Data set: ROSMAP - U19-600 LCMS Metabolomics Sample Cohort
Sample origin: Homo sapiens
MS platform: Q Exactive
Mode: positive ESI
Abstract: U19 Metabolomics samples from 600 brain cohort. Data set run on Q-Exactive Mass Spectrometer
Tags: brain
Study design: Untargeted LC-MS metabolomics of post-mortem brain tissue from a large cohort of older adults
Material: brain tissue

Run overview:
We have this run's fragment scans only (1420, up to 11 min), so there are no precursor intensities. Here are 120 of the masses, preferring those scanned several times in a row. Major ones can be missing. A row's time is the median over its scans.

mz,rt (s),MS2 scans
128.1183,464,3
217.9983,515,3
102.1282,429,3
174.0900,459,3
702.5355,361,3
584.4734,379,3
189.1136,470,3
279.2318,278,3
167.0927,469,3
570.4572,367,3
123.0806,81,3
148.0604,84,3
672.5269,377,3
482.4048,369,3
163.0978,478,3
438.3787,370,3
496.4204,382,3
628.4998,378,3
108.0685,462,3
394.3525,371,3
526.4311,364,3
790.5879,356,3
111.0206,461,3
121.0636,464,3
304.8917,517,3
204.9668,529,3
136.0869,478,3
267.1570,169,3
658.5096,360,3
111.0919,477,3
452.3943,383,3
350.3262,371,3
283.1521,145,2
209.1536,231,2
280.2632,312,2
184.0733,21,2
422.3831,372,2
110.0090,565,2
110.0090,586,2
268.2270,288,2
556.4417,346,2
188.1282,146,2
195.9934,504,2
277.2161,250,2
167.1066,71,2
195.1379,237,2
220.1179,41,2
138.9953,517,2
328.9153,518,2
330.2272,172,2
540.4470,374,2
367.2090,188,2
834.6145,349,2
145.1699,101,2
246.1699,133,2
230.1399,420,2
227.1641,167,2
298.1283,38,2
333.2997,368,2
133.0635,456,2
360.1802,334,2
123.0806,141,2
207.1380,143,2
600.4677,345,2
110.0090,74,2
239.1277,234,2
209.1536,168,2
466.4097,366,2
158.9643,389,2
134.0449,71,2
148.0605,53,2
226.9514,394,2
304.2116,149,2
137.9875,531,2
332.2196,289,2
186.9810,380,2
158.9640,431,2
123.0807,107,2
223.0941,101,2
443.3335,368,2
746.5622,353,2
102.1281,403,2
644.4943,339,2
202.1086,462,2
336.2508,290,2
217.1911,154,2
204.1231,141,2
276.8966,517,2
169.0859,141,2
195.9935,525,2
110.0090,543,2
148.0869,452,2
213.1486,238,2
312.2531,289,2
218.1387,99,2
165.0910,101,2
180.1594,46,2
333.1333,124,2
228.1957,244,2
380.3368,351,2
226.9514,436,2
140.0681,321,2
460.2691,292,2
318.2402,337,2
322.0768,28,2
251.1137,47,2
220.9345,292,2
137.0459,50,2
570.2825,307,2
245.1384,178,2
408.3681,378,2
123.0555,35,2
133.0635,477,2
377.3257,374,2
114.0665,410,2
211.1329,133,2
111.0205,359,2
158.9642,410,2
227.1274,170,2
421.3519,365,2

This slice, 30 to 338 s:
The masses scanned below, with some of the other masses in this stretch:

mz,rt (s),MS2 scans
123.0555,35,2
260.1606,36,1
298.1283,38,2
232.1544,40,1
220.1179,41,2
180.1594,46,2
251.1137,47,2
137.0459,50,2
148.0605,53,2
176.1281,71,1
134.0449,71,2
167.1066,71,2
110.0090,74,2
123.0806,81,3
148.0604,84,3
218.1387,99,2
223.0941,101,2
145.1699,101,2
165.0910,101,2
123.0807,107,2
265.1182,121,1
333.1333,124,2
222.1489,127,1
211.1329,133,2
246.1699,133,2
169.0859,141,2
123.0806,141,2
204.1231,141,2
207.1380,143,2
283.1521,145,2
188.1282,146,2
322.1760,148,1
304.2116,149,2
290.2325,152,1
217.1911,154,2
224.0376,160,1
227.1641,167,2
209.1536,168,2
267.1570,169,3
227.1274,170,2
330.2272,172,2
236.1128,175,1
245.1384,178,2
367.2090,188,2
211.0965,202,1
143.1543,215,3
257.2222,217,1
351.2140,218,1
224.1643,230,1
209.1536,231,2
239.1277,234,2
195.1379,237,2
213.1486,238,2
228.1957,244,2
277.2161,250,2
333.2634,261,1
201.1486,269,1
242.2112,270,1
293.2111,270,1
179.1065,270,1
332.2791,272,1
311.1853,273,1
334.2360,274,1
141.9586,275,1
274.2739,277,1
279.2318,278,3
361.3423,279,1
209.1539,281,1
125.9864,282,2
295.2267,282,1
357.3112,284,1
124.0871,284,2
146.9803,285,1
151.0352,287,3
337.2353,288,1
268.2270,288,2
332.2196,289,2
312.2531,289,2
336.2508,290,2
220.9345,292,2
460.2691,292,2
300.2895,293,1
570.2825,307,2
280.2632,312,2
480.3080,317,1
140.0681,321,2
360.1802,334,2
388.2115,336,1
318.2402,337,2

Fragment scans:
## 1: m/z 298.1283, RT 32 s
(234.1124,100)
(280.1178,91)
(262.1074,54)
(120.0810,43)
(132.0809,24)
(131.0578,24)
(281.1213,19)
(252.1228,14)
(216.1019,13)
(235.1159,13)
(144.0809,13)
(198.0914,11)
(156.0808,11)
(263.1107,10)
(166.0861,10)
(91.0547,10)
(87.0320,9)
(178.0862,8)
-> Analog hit: a known compound | O=CC(NC(Cc1ccccc1)C(=O)O)C(O)C(O)C(O)CO | [M+H]+ | delta -30.0106 | -CH2O. Likely C14H19NO6, observed as [M+H]+. The formula is firmer than the structure.
Peak formulas, by exact mass: 91.0547 C7H7+ | 120.0810 C8H10N+ | 132.0809 C9H10N+ | 144.0809 C10H10N+ | 156.0808 C11H10N+ | 166.0861 C9H12NO2+ | 178.0862 C10H12NO2+ | 198.0914 C13H12NO+ | 216.1019 C13H14NO2+ | 234.1124 C13H16NO3+ loss of CH2O2 + H2O | 252.1228 C13H18NO4+ loss of CH2O2 | 262.1074 C14H16NO4+ loss of 2 H2O | 280.1178 C14H18NO5+ loss of H2O

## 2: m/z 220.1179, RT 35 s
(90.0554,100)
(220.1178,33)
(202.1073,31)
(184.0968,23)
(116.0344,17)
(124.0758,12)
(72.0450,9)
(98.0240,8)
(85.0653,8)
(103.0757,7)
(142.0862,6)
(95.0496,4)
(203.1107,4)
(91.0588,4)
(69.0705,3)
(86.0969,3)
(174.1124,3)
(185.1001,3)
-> Neutral formula C9H17NO5 ([M+H]+); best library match pantothenic acid, SMILES CC(C)(CO)C(O)C(=O)NCCC(=O)O. Belongs to Organic oxygen compounds / Organooxygen compounds.
Peak formulas, by exact mass: 69.0705 C5H9+ | 72.0450 C3H6NO+ | 85.0653 C5H9O+ | 86.0969 C5H12N+ | 90.0554 C3H8NO2+ | 95.0496 C6H7O+ | 98.0240 C4H4NO2+ | 103.0757 C5H11O2+ from *C(O)C(C)(C)CO | 116.0344 C4H6NO3+ from *C(=O)NCCC(=O)O | 124.0758 C7H10NO+ | 142.0862 C7H12NO2+ loss of C2H6O3 | 174.1124 C8H16NO3+ loss of CH2O2 | 184.0968 C9H14NO3+ loss of 2 H2O | 202.1073 C9H16NO4+ loss of H2O | 220.1178 C9H18NO5+ (precursor)

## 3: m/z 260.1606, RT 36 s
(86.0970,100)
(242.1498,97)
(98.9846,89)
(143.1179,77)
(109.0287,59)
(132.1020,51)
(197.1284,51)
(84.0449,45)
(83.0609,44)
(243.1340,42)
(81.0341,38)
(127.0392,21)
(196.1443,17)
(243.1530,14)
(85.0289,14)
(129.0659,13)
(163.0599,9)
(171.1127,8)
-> Likely formula C11H21N3O4 ([M+H]+, ion C11H22N3O4+). Estimated probability 1.00. Likely class: Carboxylic acids and derivatives.
Peak formulas, by exact mass: 81.0341 C5H5O+ | 83.0609 C4H7N2+ | 84.0449 C4H6NO+ | 85.0289 C4H5O2+ | 86.0970 C5H12N+ | 109.0287 C6H5O2+ | 127.0392 C6H7O3+ | 129.0659 C5H9N2O2+ | 132.1020 C6H14NO2+ | 143.1179 C7H15N2O+ | 171.1127 C8H15N2O2+ loss of C3H7NO2 | 196.1443 C10H18N3O+ loss of CH2O2 + H2O | 197.1284 C10H17N2O2+ loss of CH5NO2 | 242.1498 C11H20N3O3+ loss of H2O | 243.1340 C11H19N2O4+ loss of NH3
Candidates for C11H21N3O4 [M+H]+, with the chance of each: Gln-Leu, CC(C)CC(NC(=O)C(N)CCC(N)=O)C(=O)O (15%) | something else (85%)

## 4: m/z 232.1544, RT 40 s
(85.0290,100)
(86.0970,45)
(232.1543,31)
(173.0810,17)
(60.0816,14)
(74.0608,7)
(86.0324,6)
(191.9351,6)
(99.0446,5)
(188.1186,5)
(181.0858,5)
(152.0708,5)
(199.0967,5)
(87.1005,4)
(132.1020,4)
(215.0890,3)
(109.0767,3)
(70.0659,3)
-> CAR 4:0, C11H21NO4, [M+H]+; acylcarnitine by its class-specific fragments.
Peak formulas, by exact mass: 60.0816 C3H10N+ | 74.0608 C3H8NO+ | 85.0290 C4H5O2+ | 86.0970 C5H12N+ | 99.0446 C5H7O2+ | 132.1020 C6H14NO2+ | 152.0708 C8H10NO2+ | 173.0810 C8H13O4+ loss of C3H9N | 232.1543 C11H22NO4+ (precursor)

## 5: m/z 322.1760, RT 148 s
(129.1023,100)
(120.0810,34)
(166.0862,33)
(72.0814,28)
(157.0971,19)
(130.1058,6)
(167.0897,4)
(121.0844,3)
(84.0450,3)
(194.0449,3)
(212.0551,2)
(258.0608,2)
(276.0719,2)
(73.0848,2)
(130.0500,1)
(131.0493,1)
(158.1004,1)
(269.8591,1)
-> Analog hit: Valylphenylalanine | CC(C)C(N)C(=O)NC(Cc1ccccc1)C(=O)O | [M+H]+ | delta +57.0215 | +C2H3NO. Ion C16H24N3O4+, neutral C16H23N3O4. The scaffold is a hypothesis.
Peak formulas, by exact mass: 72.0814 C4H10N+ | 120.0810 C8H10N+ | 129.1023 C6H13N2O+ | 131.0493 C9H7O+ | 166.0862 C9H12NO2+

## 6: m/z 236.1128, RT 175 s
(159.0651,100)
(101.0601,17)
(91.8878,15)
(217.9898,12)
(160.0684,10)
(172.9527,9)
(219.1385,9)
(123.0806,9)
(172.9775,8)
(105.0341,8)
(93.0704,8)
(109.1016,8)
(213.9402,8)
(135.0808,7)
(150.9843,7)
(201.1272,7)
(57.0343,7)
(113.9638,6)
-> Composition C9H18NO6+; not identified further. Estimated probability 0.90.
Peak formulas, by exact mass: 57.0343 C3H5O+ | 93.0704 C7H9+ | 101.0601 C5H9O2+ | 105.0341 C7H5O+ | 109.1016 C8H13+ | 123.0806 C8H11O+ | 159.0651 C7H11O4+ loss of C2H7NO2
Candidates for C9H14O6 [M+NH4]+, with the chance of each: triacetin, CC(=O)OCC(COC(C)=O)OC(C)=O (33%) | dimethyl 3-acetyloxypentanedioate, COC(=O)CC(CC(=O)OC)OC(C)=O (3%) | something else (64%)

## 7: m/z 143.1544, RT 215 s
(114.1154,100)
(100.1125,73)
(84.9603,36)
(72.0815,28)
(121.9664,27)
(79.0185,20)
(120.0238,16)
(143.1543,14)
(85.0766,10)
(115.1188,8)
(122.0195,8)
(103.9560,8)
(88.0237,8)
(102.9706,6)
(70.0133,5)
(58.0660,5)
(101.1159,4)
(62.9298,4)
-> Likely formula C8H18N2 ([M+H]+, ion C8H19N2+). Estimated probability 0.74.
Peak formulas, by exact mass: 58.0660 C3H8N+ loss of C5H11N | 72.0815 C4H10N+ loss of C4H9N | 85.0766 C4H9N2+ loss of C4H10 | 100.1125 C6H14N+ loss of C2H5N | 143.1543 C8H19N2+ (precursor)

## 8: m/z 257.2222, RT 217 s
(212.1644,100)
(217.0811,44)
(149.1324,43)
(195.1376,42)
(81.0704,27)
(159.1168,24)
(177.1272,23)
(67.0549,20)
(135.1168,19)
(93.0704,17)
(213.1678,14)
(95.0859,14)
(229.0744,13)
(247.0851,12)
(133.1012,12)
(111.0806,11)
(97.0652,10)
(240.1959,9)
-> Tentative composition C14H29N2O2+. This ion alone may not settle the call. Estimated probability 0.81.
Peak formulas, by exact mass: 67.0549 C5H7+ | 81.0704 C6H9+ | 93.0704 C7H9+ | 95.0859 C7H11+ | 97.0652 C6H9O+ | 111.0806 C7H11O+ | 133.1012 C10H13+ | 135.1168 C10H15+ | 149.1324 C11H17+ | 212.1644 C12H22NO2+ loss of C2H7N | 240.1959 C14H26NO2+ loss of NH3

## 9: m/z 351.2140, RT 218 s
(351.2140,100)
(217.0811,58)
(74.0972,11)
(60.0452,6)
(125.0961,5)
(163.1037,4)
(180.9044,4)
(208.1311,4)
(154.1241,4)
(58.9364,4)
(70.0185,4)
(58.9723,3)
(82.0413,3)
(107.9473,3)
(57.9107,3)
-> Tentative composition C18H32NaO5+. This ion alone may not settle the call.

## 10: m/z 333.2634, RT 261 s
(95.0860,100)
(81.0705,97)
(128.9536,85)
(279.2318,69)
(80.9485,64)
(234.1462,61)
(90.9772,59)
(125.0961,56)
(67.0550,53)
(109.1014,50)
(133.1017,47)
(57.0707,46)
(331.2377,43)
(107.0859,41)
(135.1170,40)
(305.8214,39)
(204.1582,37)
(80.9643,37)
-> Composition C18H37O5+; not identified further. Estimated probability 0.97.
Peak formulas, by exact mass: 57.0707 C4H9+ | 67.0550 C5H7+ | 81.0705 C6H9+ | 95.0860 C7H11+ | 107.0859 C8H11+ | 109.1014 C8H13+ | 125.0961 C8H13O+ | 133.1017 C10H13+ | 135.1170 C10H15+ | 279.2318 C18H31O2+ loss of 3 H2O

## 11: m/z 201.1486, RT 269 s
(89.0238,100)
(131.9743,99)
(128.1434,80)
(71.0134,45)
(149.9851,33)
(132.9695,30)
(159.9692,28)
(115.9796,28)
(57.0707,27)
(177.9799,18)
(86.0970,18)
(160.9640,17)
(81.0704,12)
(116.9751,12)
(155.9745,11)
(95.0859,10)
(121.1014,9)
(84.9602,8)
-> Low-mass fragments fit 128.1434 C8H18N+, 95.0859 C7H11+, 89.0238 C3H5O3+, 81.0704 C6H9+.

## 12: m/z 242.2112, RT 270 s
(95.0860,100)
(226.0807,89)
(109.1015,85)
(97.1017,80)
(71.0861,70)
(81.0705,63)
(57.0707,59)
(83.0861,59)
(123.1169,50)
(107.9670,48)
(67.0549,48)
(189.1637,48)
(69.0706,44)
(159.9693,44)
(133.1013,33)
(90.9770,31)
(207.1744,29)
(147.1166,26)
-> Composition C14H28NO2+; not identified further. Estimated probability 0.99.
Peak formulas, by exact mass: 57.0707 C4H9+ | 67.0549 C5H7+ | 69.0706 C5H9+ | 71.0861 C5H11+ | 81.0705 C6H9+ | 83.0861 C6H11+ | 95.0860 C7H11+ | 97.1017 C7H13+ | 109.1015 C8H13+ | 123.1169 C9H15+ | 133.1013 C10H13+ | 147.1166 C11H15+ | 189.1637 C14H21+ loss of 2 H2O + NH3 | 207.1744 C14H23O+ loss of H2O + NH3

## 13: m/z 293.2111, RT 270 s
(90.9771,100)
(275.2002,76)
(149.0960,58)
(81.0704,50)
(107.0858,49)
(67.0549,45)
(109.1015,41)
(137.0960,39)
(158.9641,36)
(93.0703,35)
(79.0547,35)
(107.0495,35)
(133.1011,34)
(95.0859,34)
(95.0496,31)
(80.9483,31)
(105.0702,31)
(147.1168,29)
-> Composition C18H29O3+; not identified further. Estimated probability 1.00.
Peak formulas, by exact mass: 67.0549 C5H7+ | 79.0547 C6H7+ | 81.0704 C6H9+ | 93.0703 C7H9+ | 95.0496 C6H7O+ | 95.0859 C7H11+ | 105.0702 C8H9+ | 107.0495 C7H7O+ | 107.0858 C8H11+ | 109.1015 C8H13+ | 133.1011 C10H13+ | 137.0960 C9H13O+ | 147.1168 C11H15+ | 149.0960 C10H13O+

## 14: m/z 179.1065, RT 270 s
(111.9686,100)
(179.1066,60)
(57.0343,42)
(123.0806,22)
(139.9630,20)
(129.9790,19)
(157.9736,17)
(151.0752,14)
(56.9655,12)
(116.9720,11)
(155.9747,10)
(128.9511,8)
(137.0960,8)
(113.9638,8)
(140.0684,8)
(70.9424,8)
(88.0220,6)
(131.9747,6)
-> Composition C11H15O2+; not identified further. A better scan would help confirm this. Some main peaks are unassigned, so the spectrum may be mixed.

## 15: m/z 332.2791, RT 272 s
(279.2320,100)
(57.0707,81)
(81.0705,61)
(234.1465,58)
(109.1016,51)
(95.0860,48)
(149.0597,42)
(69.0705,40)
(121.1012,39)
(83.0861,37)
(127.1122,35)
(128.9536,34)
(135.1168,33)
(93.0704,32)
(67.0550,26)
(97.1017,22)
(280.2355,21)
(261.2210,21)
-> Likely formula C18H34O4 ([M+NH4]+, ion C18H38NO4+). Estimated probability 0.82.
Peak formulas, by exact mass: 57.0707 C4H9+ | 67.0550 C5H7+ | 69.0705 C5H9+ | 81.0705 C6H9+ | 83.0861 C6H11+ | 93.0704 C7H9+ | 95.0860 C7H11+ | 97.1017 C7H13+ | 109.1016 C8H13+ | 121.1012 C9H13+ | 127.1122 C8H15O+ | 135.1168 C10H15+ | 261.2210 C18H29O+ | 279.2320 C18H31O2+ loss of 2 H2O + NH3

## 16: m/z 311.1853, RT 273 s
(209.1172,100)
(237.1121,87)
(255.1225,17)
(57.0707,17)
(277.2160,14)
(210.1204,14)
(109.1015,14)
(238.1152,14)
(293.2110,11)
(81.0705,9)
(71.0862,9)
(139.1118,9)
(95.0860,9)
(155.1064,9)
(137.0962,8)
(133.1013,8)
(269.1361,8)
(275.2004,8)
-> Likely formula C17H26O5 ([M+H]+, ion C17H27O5+). Estimated probability 0.87.
Peak formulas, by exact mass: 57.0707 C4H9+ | 71.0862 C5H11+ | 81.0705 C6H9+ | 95.0860 C7H11+ | 109.1015 C8H13+ | 133.1013 C10H13+ | 137.0962 C9H13O+ | 139.1118 C9H15O+ | 155.1064 C9H15O2+ | 209.1172 C12H17O3+ | 237.1121 C13H17O4+ loss of C4H10O | 255.1225 C13H19O5+ loss of C4H8

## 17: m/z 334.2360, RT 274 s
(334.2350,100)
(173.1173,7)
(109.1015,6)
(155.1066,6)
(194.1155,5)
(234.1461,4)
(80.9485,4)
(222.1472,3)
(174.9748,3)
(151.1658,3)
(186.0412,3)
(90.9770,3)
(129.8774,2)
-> Tentative composition C18H33NNaO3+. A better scan would help confirm this. Estimated probability 0.72.
Peak formulas, by exact mass: 109.1015 C8H13+ | 155.1066 C9H15O2+ | 173.1173 C9H17O3+ | 194.1155 C9H17NNaO2+ | 222.1472 C11H21NNaO2+ | 234.1461 C12H21NNaO2+ | 334.2350 C18H33NNaO3+ (precursor)

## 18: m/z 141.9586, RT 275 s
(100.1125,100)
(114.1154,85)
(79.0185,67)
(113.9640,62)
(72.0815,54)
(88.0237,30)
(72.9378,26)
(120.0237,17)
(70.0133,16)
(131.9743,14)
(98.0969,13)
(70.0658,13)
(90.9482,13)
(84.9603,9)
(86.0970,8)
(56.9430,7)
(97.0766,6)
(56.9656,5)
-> Probably not a sample metabolite as such: iron adduct ion, FeC3H4NO2+. A better scan would help confirm this. Estimated probability 0.95.

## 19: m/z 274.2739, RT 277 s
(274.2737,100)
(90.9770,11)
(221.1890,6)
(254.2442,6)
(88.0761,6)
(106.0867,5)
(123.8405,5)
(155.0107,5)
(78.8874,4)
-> Tentative composition C16H36NO2+.

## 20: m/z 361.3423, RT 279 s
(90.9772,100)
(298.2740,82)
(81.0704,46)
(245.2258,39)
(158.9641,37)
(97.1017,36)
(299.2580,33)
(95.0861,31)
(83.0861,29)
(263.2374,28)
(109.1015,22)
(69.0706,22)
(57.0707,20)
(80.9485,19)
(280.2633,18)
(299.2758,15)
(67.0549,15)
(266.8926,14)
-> Low-mass fragments fit 109.1015 C8H13+, 97.1017 C7H13+, 95.0861 C7H11+, 83.0861 C6H11+, 81.0704 C6H9+.

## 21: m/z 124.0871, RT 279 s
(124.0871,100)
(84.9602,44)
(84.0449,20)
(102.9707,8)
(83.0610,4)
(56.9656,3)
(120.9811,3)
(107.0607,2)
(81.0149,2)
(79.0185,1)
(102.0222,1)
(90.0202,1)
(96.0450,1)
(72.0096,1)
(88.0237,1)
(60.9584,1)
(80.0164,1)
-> Composition C6H10N3+; not identified further. A better scan would help confirm this.

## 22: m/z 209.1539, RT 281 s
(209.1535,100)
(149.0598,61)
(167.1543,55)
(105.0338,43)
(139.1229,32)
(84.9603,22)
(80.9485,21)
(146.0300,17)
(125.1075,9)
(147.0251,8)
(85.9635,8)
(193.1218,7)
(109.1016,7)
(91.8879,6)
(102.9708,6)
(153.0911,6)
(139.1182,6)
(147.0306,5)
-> Tentative composition C13H21O2+. A better scan would help confirm this. Some main peaks are unassigned, so the spectrum may be mixed.

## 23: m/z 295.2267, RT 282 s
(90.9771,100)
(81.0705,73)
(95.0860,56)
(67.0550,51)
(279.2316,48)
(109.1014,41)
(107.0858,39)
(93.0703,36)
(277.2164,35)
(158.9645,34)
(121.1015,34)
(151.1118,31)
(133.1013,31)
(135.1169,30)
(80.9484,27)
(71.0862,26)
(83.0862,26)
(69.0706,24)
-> Likely formula C18H30O3 ([M+H]+, ion C18H31O3+). Estimated probability 0.82.
Peak formulas, by exact mass: 67.0550 C5H7+ | 69.0706 C5H9+ | 71.0862 C5H11+ | 81.0705 C6H9+ | 83.0862 C6H11+ | 93.0703 C7H9+ | 95.0860 C7H11+ | 107.0858 C8H11+ | 109.1014 C8H13+ | 121.1015 C9H13+ | 133.1013 C10H13+ | 135.1169 C10H15+ | 151.1118 C10H15O+ | 277.2164 C18H29O2+ loss of H2O

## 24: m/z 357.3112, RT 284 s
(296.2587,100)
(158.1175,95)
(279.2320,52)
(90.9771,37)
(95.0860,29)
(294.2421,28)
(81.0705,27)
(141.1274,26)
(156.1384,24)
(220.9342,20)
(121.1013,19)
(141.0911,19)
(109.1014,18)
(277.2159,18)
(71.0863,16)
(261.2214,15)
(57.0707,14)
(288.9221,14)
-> Tentative composition C20H41N2O3+. This ion alone may not settle the call. Estimated probability 0.69.
Peak formulas, by exact mass: 57.0707 C4H9+ | 71.0863 C5H11+ | 81.0705 C6H9+ | 95.0860 C7H11+ | 109.1014 C8H13+ | 121.1013 C9H13+ | 141.0911 C8H13O2+ | 141.1274 C9H17O+ | 156.1384 C9H18NO+ | 158.1175 C8H16NO2+ | 261.2214 C18H29O+ | 279.2320 C18H31O2+ | 296.2587 C18H34NO2+ loss of C2H7NO

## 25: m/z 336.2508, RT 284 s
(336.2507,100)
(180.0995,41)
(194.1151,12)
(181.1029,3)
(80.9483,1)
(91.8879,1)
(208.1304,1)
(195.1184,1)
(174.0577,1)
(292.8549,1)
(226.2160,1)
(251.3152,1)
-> Tentative composition C18H35NNaO3+. A better scan would help confirm this. Estimated probability 0.73.
Peak formulas, by exact mass: 180.0995 C8H15NNaO2+ | 194.1151 C9H17NNaO2+ | 336.2507 C18H35NNaO3+ (precursor)
Candidates for C18H35NO3 [M+Na]+, with the chance of each: N-palmitoylglycine, CCCCCCCCCCCCCCCC(=O)NCC(=O)O (33%) | 9-(nonanoylamino)nonanoic Acid, CCCCCCCCC(=O)NCCCCCCCCC(=O)O (4%) | something else (63%)

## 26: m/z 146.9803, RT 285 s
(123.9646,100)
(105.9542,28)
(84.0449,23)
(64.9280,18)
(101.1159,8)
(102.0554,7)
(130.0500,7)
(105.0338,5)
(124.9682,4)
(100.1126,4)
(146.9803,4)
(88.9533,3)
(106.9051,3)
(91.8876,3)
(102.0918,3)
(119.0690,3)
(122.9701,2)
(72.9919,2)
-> Likely inorganic or metal-containing ion. Estimated probability 0.80.

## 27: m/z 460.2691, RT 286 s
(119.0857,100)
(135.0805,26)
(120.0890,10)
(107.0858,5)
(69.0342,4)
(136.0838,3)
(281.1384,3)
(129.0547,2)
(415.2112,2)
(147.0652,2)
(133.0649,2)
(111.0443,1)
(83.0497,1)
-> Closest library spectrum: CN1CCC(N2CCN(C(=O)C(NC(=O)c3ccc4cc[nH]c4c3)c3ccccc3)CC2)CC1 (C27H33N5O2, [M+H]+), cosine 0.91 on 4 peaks; too weak to name it. Formula candidates: C26H38NO6+, score 0.82. If C26H38NO6+: assigned ions: 135.0805 C9H11O+, 119.0857 C9H11+, 107.0858 C8H11+.

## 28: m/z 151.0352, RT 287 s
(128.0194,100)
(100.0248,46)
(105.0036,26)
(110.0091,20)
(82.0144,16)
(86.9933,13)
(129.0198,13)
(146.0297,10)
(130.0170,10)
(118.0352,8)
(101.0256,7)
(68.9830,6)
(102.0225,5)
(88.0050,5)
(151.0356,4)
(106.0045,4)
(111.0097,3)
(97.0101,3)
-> Probably not a sample metabolite as such: magnesium adduct ion, MgC5H7N2O2+. Estimated probability 0.79.

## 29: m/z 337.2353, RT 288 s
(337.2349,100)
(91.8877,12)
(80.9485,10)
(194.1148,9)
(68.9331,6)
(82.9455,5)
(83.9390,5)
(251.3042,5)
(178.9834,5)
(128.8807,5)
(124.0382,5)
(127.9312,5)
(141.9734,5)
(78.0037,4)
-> Tentative composition C18H34NaO4+. This ion alone may not settle the call.

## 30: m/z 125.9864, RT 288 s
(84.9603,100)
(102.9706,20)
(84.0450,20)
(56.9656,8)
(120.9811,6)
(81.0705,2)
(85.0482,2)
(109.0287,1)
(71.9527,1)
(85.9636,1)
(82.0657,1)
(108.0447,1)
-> Probably not a sample metabolite as such: calcium adduct ion, CaC3H4NO2+. Estimated probability 0.65.

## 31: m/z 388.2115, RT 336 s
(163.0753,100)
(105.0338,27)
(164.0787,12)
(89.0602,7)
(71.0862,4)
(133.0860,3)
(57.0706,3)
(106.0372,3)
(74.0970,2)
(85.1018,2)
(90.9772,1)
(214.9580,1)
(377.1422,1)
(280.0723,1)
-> Likely formula C22H26O5 ([M+NH4]+, ion C22H30NO5+). Estimated probability 0.96.
Peak formulas, by exact mass: 105.0338 C7H5O+ | 163.0753 C10H11O2+

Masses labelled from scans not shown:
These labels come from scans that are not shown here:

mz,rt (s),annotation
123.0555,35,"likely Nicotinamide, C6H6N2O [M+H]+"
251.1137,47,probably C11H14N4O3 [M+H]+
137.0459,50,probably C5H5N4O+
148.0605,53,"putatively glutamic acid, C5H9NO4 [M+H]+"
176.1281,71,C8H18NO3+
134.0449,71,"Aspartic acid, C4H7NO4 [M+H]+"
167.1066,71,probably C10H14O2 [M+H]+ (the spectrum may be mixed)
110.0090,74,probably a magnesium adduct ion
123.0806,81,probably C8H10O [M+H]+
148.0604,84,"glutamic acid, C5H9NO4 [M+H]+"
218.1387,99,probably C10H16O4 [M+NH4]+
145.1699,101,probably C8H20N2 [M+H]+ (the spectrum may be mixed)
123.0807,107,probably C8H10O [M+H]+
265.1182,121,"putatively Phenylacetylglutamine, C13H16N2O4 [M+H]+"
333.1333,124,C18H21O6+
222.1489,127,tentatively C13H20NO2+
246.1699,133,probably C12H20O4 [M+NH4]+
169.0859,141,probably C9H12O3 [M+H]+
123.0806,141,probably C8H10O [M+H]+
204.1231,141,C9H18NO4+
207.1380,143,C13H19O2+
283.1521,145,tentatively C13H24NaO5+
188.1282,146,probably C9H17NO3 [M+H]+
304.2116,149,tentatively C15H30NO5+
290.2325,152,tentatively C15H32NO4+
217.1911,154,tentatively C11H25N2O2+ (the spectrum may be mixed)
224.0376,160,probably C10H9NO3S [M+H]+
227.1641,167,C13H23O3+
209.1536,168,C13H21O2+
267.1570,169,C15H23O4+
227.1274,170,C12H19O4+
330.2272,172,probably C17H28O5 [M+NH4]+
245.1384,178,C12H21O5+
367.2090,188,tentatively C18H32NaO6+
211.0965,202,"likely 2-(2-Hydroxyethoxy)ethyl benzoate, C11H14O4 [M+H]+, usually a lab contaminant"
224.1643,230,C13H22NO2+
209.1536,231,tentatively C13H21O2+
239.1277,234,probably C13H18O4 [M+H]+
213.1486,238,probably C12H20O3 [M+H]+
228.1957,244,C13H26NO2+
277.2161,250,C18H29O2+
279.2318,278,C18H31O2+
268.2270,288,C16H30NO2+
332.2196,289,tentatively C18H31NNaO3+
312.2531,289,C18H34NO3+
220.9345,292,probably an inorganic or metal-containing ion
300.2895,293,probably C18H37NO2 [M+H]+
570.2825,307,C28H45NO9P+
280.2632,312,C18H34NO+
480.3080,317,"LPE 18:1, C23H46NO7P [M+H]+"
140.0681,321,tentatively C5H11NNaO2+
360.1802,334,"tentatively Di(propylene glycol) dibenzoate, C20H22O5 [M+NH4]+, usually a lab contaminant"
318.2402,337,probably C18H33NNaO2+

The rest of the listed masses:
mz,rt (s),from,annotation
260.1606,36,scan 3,probably C11H21N3O4 [M+H]+
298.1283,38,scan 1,probably C14H19NO6 [M+H]+
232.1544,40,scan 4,"CAR 4:0, C11H21NO4 [M+H]+"
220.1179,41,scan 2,"putatively pantothenic acid, C9H17NO5 [M+H]+"
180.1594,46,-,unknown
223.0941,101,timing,probably [M+Na]+ of the molecule that gives 218.1387 (C10H16O4)
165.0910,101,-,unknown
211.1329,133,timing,probably [M+H-H2O]+ of the molecule that gives 246.1699 (C12H20O4)
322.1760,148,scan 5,probably C16H23N3O4 [M+H]+
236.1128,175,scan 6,C9H18NO6+
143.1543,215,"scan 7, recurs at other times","probably C8H18N2 [M+H]+ (perhaps background, or a peak's tail)"
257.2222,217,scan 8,tentatively C14H29N2O2+
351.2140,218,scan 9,tentatively C18H32NaO5+
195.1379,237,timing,probably [M+H-H2O]+ of the molecule that gives 213.1486 (C12H20O3)
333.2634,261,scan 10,C18H37O5+
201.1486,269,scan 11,unknown
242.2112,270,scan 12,C14H28NO2+
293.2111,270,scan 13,C18H29O3+
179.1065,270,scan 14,probably C11H15O2+ (the spectrum may be mixed)
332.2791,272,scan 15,probably C18H34O4 [M+NH4]+
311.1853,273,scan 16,probably C17H26O5 [M+H]+
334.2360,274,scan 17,tentatively C18H33NNaO3+
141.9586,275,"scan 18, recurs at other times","probably an iron adduct ion (perhaps background, or a peak's tail)"
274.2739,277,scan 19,tentatively C16H36NO2+
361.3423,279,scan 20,unknown
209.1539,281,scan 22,tentatively C13H21O2+ (the spectrum may be mixed)
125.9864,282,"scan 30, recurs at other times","probably a calcium adduct ion (perhaps background, or a peak's tail)"
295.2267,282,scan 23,probably C18H30O3 [M+H]+
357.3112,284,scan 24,tentatively C20H41N2O3+
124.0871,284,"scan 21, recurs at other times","probably C6H10N3+ (perhaps background, or a peak's tail)"
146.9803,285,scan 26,probably an inorganic or metal-containing ion
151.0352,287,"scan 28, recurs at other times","probably a magnesium adduct ion (perhaps background, or a peak's tail)"
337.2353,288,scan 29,tentatively C18H34NaO4+
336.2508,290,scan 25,tentatively C18H35NNaO3+
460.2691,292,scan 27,unknown
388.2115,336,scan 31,probably C22H26O5 [M+NH4]+

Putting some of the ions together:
- At 99 s, 2 masses probably come from one molecule, C10H16O4: 218.1387 [M+NH4]+ and 223.0941 [M+Na]+.
- At 133 s, 2 masses probably come from one molecule, C12H20O4: 246.1699 [M+NH4]+ and 211.1329 [M+H-H2O]+.
- At 238 s, 2 masses probably come from one molecule, C12H20O3: 213.1486 [M+H]+ and 195.1379 [M+H-H2O]+.